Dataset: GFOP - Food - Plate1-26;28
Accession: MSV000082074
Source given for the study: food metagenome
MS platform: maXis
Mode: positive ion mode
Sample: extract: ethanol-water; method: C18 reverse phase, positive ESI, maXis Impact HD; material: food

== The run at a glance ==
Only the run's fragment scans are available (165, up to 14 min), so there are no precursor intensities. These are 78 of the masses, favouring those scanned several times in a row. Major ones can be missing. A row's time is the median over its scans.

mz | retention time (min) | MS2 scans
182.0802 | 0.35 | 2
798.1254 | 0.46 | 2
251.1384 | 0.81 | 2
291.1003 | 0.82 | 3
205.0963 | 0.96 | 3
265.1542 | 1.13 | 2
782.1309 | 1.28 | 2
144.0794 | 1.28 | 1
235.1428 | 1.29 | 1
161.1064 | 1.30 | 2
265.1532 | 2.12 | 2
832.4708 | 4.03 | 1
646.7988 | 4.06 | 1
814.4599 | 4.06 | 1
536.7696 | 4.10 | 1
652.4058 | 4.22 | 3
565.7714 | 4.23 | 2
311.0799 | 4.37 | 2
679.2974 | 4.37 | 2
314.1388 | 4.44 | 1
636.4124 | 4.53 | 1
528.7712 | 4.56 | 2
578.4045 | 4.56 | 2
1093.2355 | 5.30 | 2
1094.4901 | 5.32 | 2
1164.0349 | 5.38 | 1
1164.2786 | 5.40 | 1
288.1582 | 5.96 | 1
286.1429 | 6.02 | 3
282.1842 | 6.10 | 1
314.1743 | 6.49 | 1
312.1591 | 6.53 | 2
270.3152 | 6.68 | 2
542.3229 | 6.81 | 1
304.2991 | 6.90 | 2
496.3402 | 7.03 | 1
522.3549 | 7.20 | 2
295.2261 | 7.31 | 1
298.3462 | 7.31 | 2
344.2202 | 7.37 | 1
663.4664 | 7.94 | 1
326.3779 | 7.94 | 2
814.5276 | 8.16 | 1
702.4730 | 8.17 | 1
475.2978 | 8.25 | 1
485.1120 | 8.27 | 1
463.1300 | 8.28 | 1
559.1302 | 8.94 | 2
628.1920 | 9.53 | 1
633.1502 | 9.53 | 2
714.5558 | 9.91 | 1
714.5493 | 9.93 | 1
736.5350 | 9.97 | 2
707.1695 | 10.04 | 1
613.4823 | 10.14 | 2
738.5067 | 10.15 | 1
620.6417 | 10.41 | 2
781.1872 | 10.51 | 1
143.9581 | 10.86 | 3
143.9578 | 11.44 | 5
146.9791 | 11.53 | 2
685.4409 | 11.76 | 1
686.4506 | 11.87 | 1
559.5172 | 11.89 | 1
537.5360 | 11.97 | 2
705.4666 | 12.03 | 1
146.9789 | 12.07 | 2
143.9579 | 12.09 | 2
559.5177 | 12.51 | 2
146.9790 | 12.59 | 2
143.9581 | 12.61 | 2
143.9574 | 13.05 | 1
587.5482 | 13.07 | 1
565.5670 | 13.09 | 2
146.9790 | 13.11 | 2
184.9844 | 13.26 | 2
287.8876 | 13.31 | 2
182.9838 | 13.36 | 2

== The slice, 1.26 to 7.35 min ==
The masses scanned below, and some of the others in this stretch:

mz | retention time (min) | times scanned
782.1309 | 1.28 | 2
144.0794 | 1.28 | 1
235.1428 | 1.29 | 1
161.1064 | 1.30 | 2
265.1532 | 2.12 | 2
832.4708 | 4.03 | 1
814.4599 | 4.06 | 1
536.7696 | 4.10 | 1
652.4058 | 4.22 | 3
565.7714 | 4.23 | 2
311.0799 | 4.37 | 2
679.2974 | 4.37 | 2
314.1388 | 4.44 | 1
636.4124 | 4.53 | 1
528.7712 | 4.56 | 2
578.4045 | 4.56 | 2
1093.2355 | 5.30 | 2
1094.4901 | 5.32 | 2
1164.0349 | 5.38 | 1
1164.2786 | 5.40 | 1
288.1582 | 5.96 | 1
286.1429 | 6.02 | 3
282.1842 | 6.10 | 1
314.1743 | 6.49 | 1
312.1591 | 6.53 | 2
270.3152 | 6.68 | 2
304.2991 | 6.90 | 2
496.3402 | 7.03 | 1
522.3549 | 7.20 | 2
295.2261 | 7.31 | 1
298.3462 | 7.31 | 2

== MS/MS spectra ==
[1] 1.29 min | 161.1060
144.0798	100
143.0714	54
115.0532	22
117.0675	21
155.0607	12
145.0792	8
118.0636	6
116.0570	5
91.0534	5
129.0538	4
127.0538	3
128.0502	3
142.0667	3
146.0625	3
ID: [M+H]+ of C10H12N2, probably Tryptamine, NCCc1c[nH]c2ccccc12. Class: Indoles and derivatives.
Ranked candidates for C10H12N2 [M+H]+:
  Tryptamine, NCCc1c[nH]c2ccccc12: 0.83
  something else: 0.17
Peak assignments:
  m/z 144.0798 C10H10N+ (NH3 lost)
  m/z 118.0636 C8H8N+ (C2H5N lost)
  m/z 115.0532 C9H7+ (CH6N2 lost)
  m/z 91.0534 C7H7+ (C3H6N2 lost)

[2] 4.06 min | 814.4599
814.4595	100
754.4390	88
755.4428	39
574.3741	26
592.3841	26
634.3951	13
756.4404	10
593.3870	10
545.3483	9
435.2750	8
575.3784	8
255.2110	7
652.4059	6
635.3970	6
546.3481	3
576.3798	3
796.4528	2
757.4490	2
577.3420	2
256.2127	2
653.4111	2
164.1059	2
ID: Precursor loses C2H4O2 to 754.4390, C6H12O6 to 634.3951.

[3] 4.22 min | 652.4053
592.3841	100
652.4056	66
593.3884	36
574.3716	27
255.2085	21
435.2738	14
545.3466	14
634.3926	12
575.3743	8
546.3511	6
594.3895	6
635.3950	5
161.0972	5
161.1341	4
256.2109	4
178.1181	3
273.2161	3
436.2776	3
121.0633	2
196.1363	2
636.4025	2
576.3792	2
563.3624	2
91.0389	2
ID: C35H58NO10+; most likely C35H57NO10 as [M+H]+. No structure assigned.
Ranked candidates for C35H57NO10 [M+H]+:
  CC(=O)OC1CC(CO)CNC12OC1CC3C4CCC5CC(OC6OC(CO)C(O)C(O)C6O)CCC5(C)C4CCC3(C)C1C2C (in silico): 0.21
  something else: 0.79
Peak assignments:
  m/z 652.4056 precursor
  m/z 634.3926 C35H56NO9+ (H2O lost)
  m/z 592.3841 C33H54NO8+ (C2H4O2 lost)
  m/z 574.3716 C33H52NO7+ (C2H6O3 lost)
  m/z 545.3466 C32H49O7+
  m/z 435.2738 C25H39O6+
  m/z 255.2085 C19H27+

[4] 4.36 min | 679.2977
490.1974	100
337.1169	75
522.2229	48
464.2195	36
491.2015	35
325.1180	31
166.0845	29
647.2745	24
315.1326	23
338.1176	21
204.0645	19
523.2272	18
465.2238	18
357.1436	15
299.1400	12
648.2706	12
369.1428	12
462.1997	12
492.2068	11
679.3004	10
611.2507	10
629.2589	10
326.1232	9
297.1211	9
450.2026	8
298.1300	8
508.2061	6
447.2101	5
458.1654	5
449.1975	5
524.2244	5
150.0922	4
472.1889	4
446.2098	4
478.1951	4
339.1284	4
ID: Tentatively Hv-NCC-1, COC(=O)C1C(=O)c2c([nH]c(Cc3[nH]c(C=O)c(C)c3CCO)c2C)C1c1[nH]c(CC2NC(=O)C(C(O)CO)=C2C)c(C)c1CCC(=O)O (C35H42N4O10, [M+H]+). Class: Tetrapyrroles and derivatives.
Ranked candidates for C35H42N4O10 [M+H]+:
  Hv-NCC-1, COC(=O)C1C(=O)c2c([nH]c(Cc3[nH]c(C=O)c(C)c3CCO)c2C)C1c1[nH]c(CC2NC(=O)C(C(O)CO)=C2C)c(C)c1CCC(=O)O: 0.68
  something else: 0.32
Peak assignments:
  m/z 679.3004 precursor
  m/z 629.2589 C34H37N4O8+
  m/z 478.1951 C26H28N3O6+
  m/z 462.1997 C26H28N3O5+
  m/z 446.2098 C19H32N3O9+
  m/z 337.1169 C19H17N2O4+
  m/z 315.1326 C17H19N2O4+
  m/z 299.1400 C22H19O+
  m/z 298.1300 C20H16N3+
  m/z 297.1211 C17H17N2O3+
  m/z 204.0645 C11H10NO3+
  m/z 166.0845 C9H12NO2+

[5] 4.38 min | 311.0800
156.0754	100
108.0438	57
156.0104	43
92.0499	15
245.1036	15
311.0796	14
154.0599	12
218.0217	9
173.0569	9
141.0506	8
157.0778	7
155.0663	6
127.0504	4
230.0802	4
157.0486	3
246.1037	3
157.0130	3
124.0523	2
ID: [M+H]+ of C12H14N4O4S, probably Sulfadimethoxine, COc1cc(NS(=O)(=O)c2ccc(N)cc2)nc(OC)n1. Class: Benzene and substituted derivatives.
Ranked candidates for C12H14N4O4S [M+H]+:
  Sulfadimethoxine, COc1cc(NS(=O)(=O)c2ccc(N)cc2)nc(OC)n1: 0.79
  sulphamoprine, COc1cc(OC)nc(NS(=O)(=O)c2ccc(N)cc2)n1: 0.09
  Sulfadoxine, COc1ncnc(NS(=O)(=O)c2ccc(N)cc2)c1OC: 0.05
  something else: 0.07
Peak assignments:
  m/z 311.0796 precursor
  m/z 245.1036 C12H13N4O2+ (H2O2S lost)
  m/z 218.0217 C6H8N3O4S+ from *S(=O)(=O)Nc1cc(OC)nc(OC)n1
  m/z 156.0754 C6H10N3O2+ from *Nc1cc(OC)nc(OC)n1
  m/z 156.0104 C6H6NO2S+ from *S(=O)(=O)c1ccc(N)cc1
  m/z 154.0599 C6H8N3O2+ from *Nc1cc(OC)nc(OC)n1
  m/z 108.0438 C6H6NO+
  m/z 92.0499 C6H6N+ from *c1ccc(N)cc1

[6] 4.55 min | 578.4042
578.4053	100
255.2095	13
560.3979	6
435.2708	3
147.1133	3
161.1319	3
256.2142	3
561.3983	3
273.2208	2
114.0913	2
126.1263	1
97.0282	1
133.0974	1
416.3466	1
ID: [M+H]+ of C33H55NO7; probably CC1CCC2(NC1)OC1CC3C4CCC5CC(OC6OC(CO)C(O)C(O)C6O)CCC5(C)C4CCC3(C)C1C2C or a near isomer. Class: Steroids and steroid derivatives.
Peak assignments:
  m/z 578.4053 precursor
  m/z 435.2708 C25H39O6+
  m/z 273.2208 C19H29O+
  m/z 255.2095 C19H27+
  m/z 161.1319 C12H17+
  m/z 126.1263 C8H16N+
  m/z 114.0913 C6H12NO+
  m/z 97.0282 C5H5O2+

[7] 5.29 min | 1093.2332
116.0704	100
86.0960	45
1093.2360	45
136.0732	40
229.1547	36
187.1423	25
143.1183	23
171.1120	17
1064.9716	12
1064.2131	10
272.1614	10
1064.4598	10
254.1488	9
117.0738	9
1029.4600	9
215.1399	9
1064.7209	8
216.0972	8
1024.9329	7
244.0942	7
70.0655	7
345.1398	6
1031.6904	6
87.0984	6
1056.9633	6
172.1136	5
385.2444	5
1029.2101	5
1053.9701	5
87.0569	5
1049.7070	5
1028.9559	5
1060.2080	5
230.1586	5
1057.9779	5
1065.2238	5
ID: Fragments with one fitting formula: 143.1183 C7H15N2O+, 116.0704 C5H10NO2+, 86.0960 C5H12N+, 70.0655 C4H8N+. Possible markers: 86.0960 (leucine or isoleucine immonium).

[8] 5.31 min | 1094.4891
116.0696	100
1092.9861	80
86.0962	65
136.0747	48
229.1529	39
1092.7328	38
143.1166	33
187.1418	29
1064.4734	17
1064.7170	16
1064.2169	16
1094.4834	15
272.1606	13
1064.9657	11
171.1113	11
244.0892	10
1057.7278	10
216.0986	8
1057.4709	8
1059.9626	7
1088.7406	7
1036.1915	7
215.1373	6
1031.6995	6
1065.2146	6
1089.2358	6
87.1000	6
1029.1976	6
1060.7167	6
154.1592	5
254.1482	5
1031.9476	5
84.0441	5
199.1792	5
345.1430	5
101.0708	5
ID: Precursor loses CH2O to 1064.4734. Fragments with one fitting formula: 154.1592 C10H20N+, 116.0696 C5H10NO2+, 101.0708 C4H9N2O+, 86.0962 C5H12N+, 84.0441 C4H6NO+. Possible markers: 86.0962 (leucine or isoleucine immonium).

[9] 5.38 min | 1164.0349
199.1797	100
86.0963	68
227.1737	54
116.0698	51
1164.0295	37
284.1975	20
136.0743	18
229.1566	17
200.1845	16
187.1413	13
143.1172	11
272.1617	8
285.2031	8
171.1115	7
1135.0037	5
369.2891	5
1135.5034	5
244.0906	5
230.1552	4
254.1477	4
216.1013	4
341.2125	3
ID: Fragments with one fitting formula: 116.0698 C5H10NO2+, 86.0963 C5H12N+. Possible markers: 86.0963 (leucine or isoleucine immonium).

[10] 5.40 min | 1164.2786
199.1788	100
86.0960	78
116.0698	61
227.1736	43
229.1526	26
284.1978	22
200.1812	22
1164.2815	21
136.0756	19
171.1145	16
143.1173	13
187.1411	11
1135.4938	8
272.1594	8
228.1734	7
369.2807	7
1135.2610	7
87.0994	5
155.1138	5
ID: Fragments with one fitting formula: 116.0698 C5H10NO2+, 86.0960 C5H12N+. Possible markers: 86.0960 (leucine or isoleucine immonium).

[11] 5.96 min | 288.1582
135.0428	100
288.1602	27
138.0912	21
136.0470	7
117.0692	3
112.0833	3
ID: [M+H]+ of C17H21NO3, probably Piperanine, O=C(C=CCCc1ccc2c(c1)OCO2)N1CCCCC1. Class: Benzodioxoles.
Ranked candidates for C17H21NO3 [M+H]+:
  Piperanine, O=C(C=CCCc1ccc2c(c1)OCO2)N1CCCCC1: 0.84
  something else: 0.16
Peak assignments:
  m/z 288.1602 precursor
  m/z 138.0912 C8H12NO+ from *C=CC(=O)N1CCCCC1
  m/z 135.0428 C8H7O2+ methylenedioxybenzyl or methoxybenzoyl

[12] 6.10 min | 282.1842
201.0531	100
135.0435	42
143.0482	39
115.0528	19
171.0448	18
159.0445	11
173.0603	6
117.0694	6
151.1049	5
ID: Composition C19H24NO+; not identified further. A better scan would help confirm this. Much of the strong signal is not assigned to this ion.

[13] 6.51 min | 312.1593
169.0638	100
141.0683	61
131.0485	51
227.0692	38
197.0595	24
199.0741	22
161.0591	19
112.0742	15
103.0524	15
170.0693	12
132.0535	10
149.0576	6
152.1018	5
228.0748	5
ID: [M+H]+ of C19H21NO3, probably Piperettine, O=C(C=CC=CC=Cc1ccc2c(c1)OCO2)N1CCCCC1. Class: Benzodioxoles.
Ranked candidates for C19H21NO3 [M+H]+:
  Piperettine, O=C(C=CC=CC=Cc1ccc2c(c1)OCO2)N1CCCCC1: 0.70
  something else: 0.30
Peak assignments:
  m/z 227.0692 C14H11O3+ from *C(=O)C=CC=CC=Cc1ccc2c(c1)OCO2
  m/z 199.0741 C13H11O2+ from *C=CC=CC=Cc1ccc2c(c1)OCO2
  m/z 197.0595 C13H9O2+
  m/z 169.0638 C12H9O+
  m/z 161.0591 C10H9O2+
  m/z 149.0576 C9H9O2+ from *C=Cc1ccc2c(c1)OCO2
  m/z 141.0683 C11H9+
  m/z 131.0485 C9H7O+
  m/z 112.0742 C6H10NO+ from *C(=O)N1CCCCC1
  m/z 103.0524 C8H7+

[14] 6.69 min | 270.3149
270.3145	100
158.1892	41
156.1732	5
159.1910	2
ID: [M]+ of C18H40N, probably Dimethyldioctylammonium, CCCCCCCC[N+](C)(C)CCCCCCCC. Class: Organonitrogen compounds.
Ranked candidates for C18H40N [M]+:
  Dimethyldioctylammonium, CCCCCCCC[N+](C)(C)CCCCCCCC: 0.83
  something else: 0.17
Peak assignments:
  m/z 270.3145 precursor
  m/z 158.1892 C10H24N+
  m/z 156.1732 C10H22N+

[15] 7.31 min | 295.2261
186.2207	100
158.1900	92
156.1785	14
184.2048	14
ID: Composition C18H31O3+; not identified further. A better scan would help confirm this. Much of the strong signal is not assigned to this ion.

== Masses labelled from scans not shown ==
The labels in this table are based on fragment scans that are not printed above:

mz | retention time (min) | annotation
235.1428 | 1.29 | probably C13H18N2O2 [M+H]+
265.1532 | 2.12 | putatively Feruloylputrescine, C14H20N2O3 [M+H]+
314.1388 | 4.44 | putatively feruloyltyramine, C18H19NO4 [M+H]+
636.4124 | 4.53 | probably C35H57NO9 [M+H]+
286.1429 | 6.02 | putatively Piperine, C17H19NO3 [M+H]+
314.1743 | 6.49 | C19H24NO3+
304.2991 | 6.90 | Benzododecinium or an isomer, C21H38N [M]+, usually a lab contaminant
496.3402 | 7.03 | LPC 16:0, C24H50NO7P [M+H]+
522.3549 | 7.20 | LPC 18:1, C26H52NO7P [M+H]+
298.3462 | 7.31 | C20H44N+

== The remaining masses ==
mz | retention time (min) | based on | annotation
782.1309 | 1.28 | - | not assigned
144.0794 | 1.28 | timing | probably [M+H-NH3]+ of the molecule that gives 161.1064 (likely Tryptamine)
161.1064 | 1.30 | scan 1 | likely Tryptamine, C10H12N2 [M+H]+
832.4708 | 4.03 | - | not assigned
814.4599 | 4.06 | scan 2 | not assigned
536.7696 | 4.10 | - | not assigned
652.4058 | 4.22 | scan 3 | probably C35H57NO10 [M+H]+
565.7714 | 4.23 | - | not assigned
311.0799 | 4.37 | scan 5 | likely Sulfadimethoxine, C12H14N4O4S [M+H]+, often an added standard
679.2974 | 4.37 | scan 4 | tentatively Hv-NCC-1, C35H42N4O10 [M+H]+
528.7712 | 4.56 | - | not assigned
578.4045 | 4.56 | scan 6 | likely CC1CCC2(NC1)OC1CC3C4CCC5CC(OC6OC(CO)C(O)C(O)C6O)CCC5(C)C4CCC3(C)C1C2C or an isomer, C33H55NO7 [M+H]+
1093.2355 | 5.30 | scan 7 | not assigned
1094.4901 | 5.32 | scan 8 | not assigned
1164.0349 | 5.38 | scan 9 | not assigned
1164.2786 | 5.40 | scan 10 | not assigned
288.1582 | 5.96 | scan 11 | likely Piperanine, C17H21NO3 [M+H]+
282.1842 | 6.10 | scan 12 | probably C19H24NO+ (the spectrum may be mixed)
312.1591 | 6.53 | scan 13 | likely Piperettine, C19H21NO3 [M+H]+
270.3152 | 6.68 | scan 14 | likely Dimethyldioctylammonium, C18H40N [M]+, usually a lab contaminant
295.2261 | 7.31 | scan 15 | probably C18H31O3+ (the spectrum may be mixed)

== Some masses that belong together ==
- At 1.30 min, 2 masses probably come from one molecule, likely Tryptamine (C10H12N2): 161.1064 [M+H]+ and 144.0794 [M+H-NH3]+.